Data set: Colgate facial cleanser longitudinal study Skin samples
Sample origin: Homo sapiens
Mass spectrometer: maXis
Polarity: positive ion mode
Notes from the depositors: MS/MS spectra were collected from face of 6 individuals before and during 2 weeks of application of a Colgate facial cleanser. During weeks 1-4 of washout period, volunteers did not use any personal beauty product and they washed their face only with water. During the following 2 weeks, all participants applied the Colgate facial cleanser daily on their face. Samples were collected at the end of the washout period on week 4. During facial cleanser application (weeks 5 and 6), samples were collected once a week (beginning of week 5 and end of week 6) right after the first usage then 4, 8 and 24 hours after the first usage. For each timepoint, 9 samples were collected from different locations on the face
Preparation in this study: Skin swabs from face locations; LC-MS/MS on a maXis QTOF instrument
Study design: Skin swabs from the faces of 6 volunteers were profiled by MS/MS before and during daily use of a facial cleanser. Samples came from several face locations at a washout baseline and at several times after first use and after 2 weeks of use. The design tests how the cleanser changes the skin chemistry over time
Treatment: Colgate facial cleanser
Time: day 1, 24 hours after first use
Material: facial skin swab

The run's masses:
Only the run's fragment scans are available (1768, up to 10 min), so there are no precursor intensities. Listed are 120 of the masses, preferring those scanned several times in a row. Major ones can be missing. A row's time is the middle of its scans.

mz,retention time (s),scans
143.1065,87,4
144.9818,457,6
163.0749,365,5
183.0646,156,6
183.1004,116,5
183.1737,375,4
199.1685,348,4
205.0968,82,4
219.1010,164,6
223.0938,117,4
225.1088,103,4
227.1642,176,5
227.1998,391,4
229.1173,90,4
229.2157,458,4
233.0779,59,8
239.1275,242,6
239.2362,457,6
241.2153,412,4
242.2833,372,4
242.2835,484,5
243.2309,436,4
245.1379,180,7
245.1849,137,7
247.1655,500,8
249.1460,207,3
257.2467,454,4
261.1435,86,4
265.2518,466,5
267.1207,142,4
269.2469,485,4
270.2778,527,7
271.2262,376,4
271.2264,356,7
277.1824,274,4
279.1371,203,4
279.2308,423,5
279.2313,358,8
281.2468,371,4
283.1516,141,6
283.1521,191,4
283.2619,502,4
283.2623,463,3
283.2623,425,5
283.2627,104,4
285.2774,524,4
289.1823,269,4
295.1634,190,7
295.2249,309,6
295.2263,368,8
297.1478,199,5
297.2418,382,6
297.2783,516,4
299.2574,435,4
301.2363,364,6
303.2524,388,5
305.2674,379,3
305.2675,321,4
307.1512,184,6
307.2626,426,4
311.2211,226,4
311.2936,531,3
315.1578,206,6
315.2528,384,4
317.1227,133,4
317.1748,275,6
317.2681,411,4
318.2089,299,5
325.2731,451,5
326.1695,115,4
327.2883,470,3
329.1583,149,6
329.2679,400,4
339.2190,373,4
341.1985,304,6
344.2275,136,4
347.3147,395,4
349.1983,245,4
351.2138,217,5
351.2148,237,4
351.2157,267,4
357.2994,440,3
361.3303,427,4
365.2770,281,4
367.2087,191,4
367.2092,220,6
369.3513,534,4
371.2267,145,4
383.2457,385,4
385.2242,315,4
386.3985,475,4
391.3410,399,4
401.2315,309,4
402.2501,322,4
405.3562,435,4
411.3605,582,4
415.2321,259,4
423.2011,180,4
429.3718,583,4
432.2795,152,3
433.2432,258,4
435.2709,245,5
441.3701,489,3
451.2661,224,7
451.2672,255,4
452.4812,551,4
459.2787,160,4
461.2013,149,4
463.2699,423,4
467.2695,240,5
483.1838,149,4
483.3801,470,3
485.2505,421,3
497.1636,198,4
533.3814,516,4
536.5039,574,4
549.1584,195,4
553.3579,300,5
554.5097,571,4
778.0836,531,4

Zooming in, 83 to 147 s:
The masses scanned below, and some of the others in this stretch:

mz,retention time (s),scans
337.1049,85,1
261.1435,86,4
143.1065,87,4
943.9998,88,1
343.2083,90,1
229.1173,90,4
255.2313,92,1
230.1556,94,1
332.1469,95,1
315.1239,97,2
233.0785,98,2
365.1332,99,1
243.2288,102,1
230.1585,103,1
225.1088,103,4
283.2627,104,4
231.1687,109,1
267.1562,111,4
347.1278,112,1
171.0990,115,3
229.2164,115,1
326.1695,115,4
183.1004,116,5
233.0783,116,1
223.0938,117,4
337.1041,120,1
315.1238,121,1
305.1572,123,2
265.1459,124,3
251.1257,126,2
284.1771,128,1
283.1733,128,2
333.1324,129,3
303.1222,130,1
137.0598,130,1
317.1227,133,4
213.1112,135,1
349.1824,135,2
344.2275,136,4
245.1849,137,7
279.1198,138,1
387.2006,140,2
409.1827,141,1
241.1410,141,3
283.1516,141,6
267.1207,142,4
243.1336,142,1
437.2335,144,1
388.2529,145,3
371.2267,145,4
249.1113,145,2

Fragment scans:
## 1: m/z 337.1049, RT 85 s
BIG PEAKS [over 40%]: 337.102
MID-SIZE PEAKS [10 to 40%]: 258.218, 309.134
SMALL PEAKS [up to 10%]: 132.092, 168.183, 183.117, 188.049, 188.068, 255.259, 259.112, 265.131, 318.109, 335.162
Ion formula probably C18H18NaO5+. This ion alone may not settle the call.

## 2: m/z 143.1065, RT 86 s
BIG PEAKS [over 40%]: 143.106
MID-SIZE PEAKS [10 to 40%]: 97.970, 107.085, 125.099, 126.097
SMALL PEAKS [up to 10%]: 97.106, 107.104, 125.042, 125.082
Neutral losses: 2 H2O to 107.085. Composition C8H15O2+; not identified further. This scan alone may not settle the call.

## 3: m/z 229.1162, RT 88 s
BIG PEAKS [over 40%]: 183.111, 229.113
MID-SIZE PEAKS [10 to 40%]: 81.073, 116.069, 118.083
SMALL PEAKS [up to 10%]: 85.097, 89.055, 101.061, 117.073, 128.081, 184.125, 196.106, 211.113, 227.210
Neutral losses: CH2O2 to 183.111. Fragments with one fitting formula: 101.061 C5H9O2+. Candidate ion formulas, none certain: C10H17N2O4+ 0.23. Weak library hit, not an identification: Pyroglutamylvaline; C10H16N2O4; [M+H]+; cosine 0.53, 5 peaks.

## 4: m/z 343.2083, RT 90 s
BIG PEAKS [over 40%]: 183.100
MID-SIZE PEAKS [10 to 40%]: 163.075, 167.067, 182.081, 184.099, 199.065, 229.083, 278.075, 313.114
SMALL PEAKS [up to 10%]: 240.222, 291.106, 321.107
Ion formula probably C16H32NaO6+. This scan alone may not settle the call. Estimated probability 0.79.

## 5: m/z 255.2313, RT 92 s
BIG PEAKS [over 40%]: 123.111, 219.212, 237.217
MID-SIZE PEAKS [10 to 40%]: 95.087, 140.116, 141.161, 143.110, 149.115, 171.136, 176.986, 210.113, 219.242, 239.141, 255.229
Neutral losses: 2 H2O to 219.212. Ion C16H31O2+, likely [M+H]+ of C16H30O2; structure open. Some main peaks are unassigned, so the spectrum may be mixed.

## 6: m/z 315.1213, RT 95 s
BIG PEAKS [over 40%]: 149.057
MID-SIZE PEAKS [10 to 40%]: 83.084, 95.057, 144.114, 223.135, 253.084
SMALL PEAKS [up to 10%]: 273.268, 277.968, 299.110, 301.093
Composition C18H19O5+; not identified further. This scan alone may not settle the call. Some main peaks are unassigned, so the spectrum may be mixed.

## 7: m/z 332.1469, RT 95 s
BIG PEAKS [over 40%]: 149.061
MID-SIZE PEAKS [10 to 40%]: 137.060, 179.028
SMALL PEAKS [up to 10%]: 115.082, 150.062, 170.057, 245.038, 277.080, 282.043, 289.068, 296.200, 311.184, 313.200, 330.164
Ion formula probably C18H22NO5+. This scan alone may not settle the call. Some main peaks are unassigned, so the spectrum may be mixed.

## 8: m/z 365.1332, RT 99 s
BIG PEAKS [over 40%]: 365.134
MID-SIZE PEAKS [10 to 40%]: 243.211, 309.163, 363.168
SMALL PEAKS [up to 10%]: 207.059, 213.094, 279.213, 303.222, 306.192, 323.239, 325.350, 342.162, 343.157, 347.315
Ion formula probably C20H22NaO5+. This ion alone may not settle the call.

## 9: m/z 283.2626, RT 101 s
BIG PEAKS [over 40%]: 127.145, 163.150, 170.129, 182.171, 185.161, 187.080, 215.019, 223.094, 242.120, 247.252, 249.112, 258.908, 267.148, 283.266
Ion formula probably C18H35O2+. Some main peaks are unassigned, so the spectrum may be mixed.

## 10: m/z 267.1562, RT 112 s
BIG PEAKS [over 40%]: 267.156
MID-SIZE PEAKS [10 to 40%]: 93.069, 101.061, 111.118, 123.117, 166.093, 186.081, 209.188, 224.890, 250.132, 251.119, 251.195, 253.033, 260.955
Ion formula probably C15H23O4+. This scan alone may not settle the call.

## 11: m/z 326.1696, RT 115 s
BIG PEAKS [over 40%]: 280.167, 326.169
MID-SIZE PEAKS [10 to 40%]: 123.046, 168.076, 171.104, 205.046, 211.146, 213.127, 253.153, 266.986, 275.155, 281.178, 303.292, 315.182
Ion formula probably C15H24N3O5+. This scan alone may not settle the call.

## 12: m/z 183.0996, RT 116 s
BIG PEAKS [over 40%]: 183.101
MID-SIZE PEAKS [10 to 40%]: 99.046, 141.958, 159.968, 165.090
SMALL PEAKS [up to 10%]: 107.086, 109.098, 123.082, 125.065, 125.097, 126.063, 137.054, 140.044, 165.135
Neutral losses: H2O to 165.090. Composition C10H15O3+; not identified further. This scan alone may not settle the call.

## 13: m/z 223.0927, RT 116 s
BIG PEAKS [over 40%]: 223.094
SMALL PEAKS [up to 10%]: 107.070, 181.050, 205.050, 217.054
Ion formula probably C10H16NaO4+.

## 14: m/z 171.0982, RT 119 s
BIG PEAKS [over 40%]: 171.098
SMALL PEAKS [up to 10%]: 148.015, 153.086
Ion formula probably C7H16NaO3+. This scan alone may not settle the call.

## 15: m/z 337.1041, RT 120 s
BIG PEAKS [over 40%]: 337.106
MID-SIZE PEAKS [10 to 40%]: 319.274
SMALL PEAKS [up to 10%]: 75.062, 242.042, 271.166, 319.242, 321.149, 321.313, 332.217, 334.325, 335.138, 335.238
Ion formula probably C18H18NaO5+. This ion alone may not settle the call.

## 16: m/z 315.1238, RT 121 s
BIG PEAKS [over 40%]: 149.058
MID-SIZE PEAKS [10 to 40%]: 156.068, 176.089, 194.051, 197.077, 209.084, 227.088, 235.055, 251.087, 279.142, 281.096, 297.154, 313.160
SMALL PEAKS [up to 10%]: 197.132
Composition C18H19O5+; not identified further. This scan alone may not settle the call. Some main peaks are unassigned, so the spectrum may be mixed.

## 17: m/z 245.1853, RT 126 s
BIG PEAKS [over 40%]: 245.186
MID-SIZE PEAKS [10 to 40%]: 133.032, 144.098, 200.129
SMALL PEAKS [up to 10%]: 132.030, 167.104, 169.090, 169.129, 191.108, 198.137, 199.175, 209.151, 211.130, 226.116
Neutral losses: C2H7N to 200.129. Composition C12H25N2O3+; not identified further. This scan alone may not settle the call.

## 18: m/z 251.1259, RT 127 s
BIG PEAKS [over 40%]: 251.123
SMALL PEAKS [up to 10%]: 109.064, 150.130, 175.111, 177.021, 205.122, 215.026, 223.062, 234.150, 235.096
Ion formula probably C12H20NaO4+. This scan alone may not settle the call.

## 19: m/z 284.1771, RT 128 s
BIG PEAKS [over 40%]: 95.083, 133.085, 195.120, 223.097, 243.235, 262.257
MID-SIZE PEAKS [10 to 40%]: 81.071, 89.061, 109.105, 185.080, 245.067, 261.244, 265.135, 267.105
No confident match or formula.

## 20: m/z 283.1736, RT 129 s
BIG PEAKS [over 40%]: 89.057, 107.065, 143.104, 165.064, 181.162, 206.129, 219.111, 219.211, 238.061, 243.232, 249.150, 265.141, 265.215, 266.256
Composition C12H27O7+; not identified further. This scan alone may not settle the call.

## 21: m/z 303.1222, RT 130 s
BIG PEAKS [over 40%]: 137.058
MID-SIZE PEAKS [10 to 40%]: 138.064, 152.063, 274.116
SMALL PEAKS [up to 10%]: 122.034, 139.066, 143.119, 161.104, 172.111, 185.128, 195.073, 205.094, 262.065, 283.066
Composition C17H19O5+; not identified further. This scan alone may not settle the call. Some main peaks are unassigned, so the spectrum may be mixed.

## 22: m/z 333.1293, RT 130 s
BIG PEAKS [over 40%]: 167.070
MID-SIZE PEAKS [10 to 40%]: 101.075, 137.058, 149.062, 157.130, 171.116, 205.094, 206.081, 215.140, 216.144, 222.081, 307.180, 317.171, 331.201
Ion formula probably C16H22NaO6+. This ion alone may not settle the call. Some main peaks are unassigned, so the spectrum may be mixed.

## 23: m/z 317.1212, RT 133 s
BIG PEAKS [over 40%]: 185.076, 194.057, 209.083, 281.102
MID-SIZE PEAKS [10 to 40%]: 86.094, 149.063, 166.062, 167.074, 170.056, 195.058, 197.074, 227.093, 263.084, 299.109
Neutral losses: H2O to 299.109, 2 H2O to 281.102. Composition C14H21O8+; not identified further. This scan alone may not settle the call. Some main peaks are unassigned, so the spectrum may be mixed.

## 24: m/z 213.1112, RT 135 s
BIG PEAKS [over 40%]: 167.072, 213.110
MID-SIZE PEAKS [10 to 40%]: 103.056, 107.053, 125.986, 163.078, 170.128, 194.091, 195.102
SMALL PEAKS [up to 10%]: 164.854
Neutral losses: H2O to 195.102. Composition C11H17O4+; not identified further. This scan alone may not settle the call.

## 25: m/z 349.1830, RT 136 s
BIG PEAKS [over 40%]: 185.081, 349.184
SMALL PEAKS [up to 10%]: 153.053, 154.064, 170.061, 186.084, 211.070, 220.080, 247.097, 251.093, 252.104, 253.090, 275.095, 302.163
[M+Na]+ of C14H30O8; best candidate, uncertain: heptaethylene glycol, OCCOCCOCCOCCOCCOCCOCCO. This ion alone may not settle the call. Estimated probability 0.69.

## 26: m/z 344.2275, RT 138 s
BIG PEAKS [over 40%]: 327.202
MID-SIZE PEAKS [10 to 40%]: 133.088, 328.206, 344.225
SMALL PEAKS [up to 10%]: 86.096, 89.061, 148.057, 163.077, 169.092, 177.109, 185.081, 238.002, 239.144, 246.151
Elutes with scan 25, and together they fit one molecule, C14H30O8, as [M+Na]+ there and [M+NH4]+ here. Neutral losses: NH3 to 327.202. [M+NH4]+ of C14H30O8; best candidate, uncertain: heptaethylene glycol, OCCOCCOCCOCCOCCOCCOCCO. This scan alone may not settle the call. Estimated probability 0.56.
Ranked candidates for C14H30O8 [M+NH4]+:
  heptaethylene glycol, OCCOCCOCCOCCOCCOCCOCCO: 0.56
  other: 0.44

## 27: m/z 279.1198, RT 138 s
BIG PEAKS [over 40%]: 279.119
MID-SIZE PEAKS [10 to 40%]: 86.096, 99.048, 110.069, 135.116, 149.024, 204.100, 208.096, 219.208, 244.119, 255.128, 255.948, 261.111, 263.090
Neutral losses: H2O to 261.111. Fragments with one fitting formula: 135.116 C10H15+, 86.096 C5H12N+. Often a marker: 86.096 (leucine or isoleucine immonium); isomers are possible.

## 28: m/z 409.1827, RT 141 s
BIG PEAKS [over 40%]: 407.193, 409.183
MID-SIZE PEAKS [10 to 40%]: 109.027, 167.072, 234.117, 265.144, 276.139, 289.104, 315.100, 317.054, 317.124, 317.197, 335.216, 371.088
Ion formula probably C16H34KO9+. This ion alone may not settle the call.

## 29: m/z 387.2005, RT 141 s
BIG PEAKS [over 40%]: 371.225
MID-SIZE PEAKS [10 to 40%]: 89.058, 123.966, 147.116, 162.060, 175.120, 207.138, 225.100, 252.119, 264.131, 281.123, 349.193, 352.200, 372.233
Neutral losses: C6H12O6 to 207.138. Composition C19H31O8+; not identified further. This scan alone may not settle the call. Some main peaks are unassigned, so the spectrum may be mixed.

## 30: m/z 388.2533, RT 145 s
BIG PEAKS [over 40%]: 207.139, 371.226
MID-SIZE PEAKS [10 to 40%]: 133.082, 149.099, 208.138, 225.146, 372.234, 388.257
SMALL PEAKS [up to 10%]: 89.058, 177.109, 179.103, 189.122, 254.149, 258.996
Neutral losses: NH3 to 371.226. Likely Octaethylene glycol, OCCOCCOCCOCCOCCOCCOCCOCCO (C16H34O9, [M+NH4]+). Estimated probability 0.85. Class: Organooxygen compounds. This scan alone may not settle the call.
Ranked candidates for C16H34O9 [M+NH4]+:
  Octaethylene glycol, OCCOCCOCCOCCOCCOCCOCCOCCO: 0.85
  other: 0.15

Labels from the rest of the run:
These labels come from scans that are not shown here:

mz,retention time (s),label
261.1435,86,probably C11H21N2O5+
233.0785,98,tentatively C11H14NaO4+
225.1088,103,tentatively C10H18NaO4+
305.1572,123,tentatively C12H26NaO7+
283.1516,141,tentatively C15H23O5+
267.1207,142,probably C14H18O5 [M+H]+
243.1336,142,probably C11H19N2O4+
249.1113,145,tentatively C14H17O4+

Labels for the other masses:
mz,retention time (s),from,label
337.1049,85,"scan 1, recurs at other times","tentatively C18H18NaO5+ (perhaps background, or a peak's tail)"
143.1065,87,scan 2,probably C8H15O2+
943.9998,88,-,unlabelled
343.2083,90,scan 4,tentatively C16H32NaO6+
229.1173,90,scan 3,unlabelled
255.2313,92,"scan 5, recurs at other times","probably C16H30O2 [M+H]+ (the spectrum may be mixed) (perhaps background, or a peak's tail)"
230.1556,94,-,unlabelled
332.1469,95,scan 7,tentatively C18H22NO5+ (the spectrum may be mixed)
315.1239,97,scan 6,probably C18H19O5+ (the spectrum may be mixed)
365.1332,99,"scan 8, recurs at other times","tentatively C20H22NaO5+ (perhaps background, or a peak's tail)"
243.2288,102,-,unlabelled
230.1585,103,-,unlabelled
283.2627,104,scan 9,tentatively C18H35O2+ (the spectrum may be mixed)
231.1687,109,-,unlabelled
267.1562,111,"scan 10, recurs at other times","tentatively C15H23O4+ (perhaps background, or a peak's tail)"
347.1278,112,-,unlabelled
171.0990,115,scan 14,tentatively C7H16NaO3+
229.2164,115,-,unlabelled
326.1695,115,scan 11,tentatively C15H24N3O5+
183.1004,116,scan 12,probably C10H15O3+
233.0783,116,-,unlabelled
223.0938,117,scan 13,tentatively C10H16NaO4+
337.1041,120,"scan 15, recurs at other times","tentatively C18H18NaO5+ (perhaps background, or a peak's tail)"
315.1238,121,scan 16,probably C18H19O5+ (the spectrum may be mixed)
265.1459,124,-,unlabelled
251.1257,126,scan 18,tentatively C12H20NaO4+
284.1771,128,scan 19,unlabelled
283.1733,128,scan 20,probably C12H27O7+
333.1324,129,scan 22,tentatively C16H22NaO6+ (the spectrum may be mixed)
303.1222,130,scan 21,probably C17H19O5+ (the spectrum may be mixed)
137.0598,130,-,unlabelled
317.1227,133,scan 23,probably C14H21O8+ (the spectrum may be mixed)
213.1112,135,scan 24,probably C11H17O4+
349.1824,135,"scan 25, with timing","probably [M+Na]+ of the molecule that gives 344.2275 (tentatively heptaethylene glycol), usually a lab contaminant"
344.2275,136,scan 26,"tentatively heptaethylene glycol, C14H30O8 [M+NH4]+, usually a lab contaminant"
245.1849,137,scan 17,probably C12H25N2O3+
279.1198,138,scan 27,unlabelled
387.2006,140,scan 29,probably C19H31O8+ (the spectrum may be mixed)
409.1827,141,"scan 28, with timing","probably [M+K]+ of the molecule that gives 388.2529 (likely Octaethylene glycol), usually a lab contaminant"
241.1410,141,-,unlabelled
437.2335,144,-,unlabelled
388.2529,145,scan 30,"likely Octaethylene glycol, C16H34O9 [M+NH4]+, usually a lab contaminant"
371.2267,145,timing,"probably [M+H]+ of the molecule that gives 388.2529 (likely Octaethylene glycol), usually a lab contaminant"

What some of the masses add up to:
- At 136 s, 2 masses probably come from one molecule, tentatively heptaethylene glycol (C14H30O8), usually a lab contaminant: 344.2275 [M+NH4]+ and 349.1824 [M+Na]+.
- At 145 s, 3 masses probably come from one molecule, likely Octaethylene glycol (C16H34O9), usually a lab contaminant: 388.2529 [M+NH4]+, 371.2267 [M+H]+ and 409.1827 [M+K]+.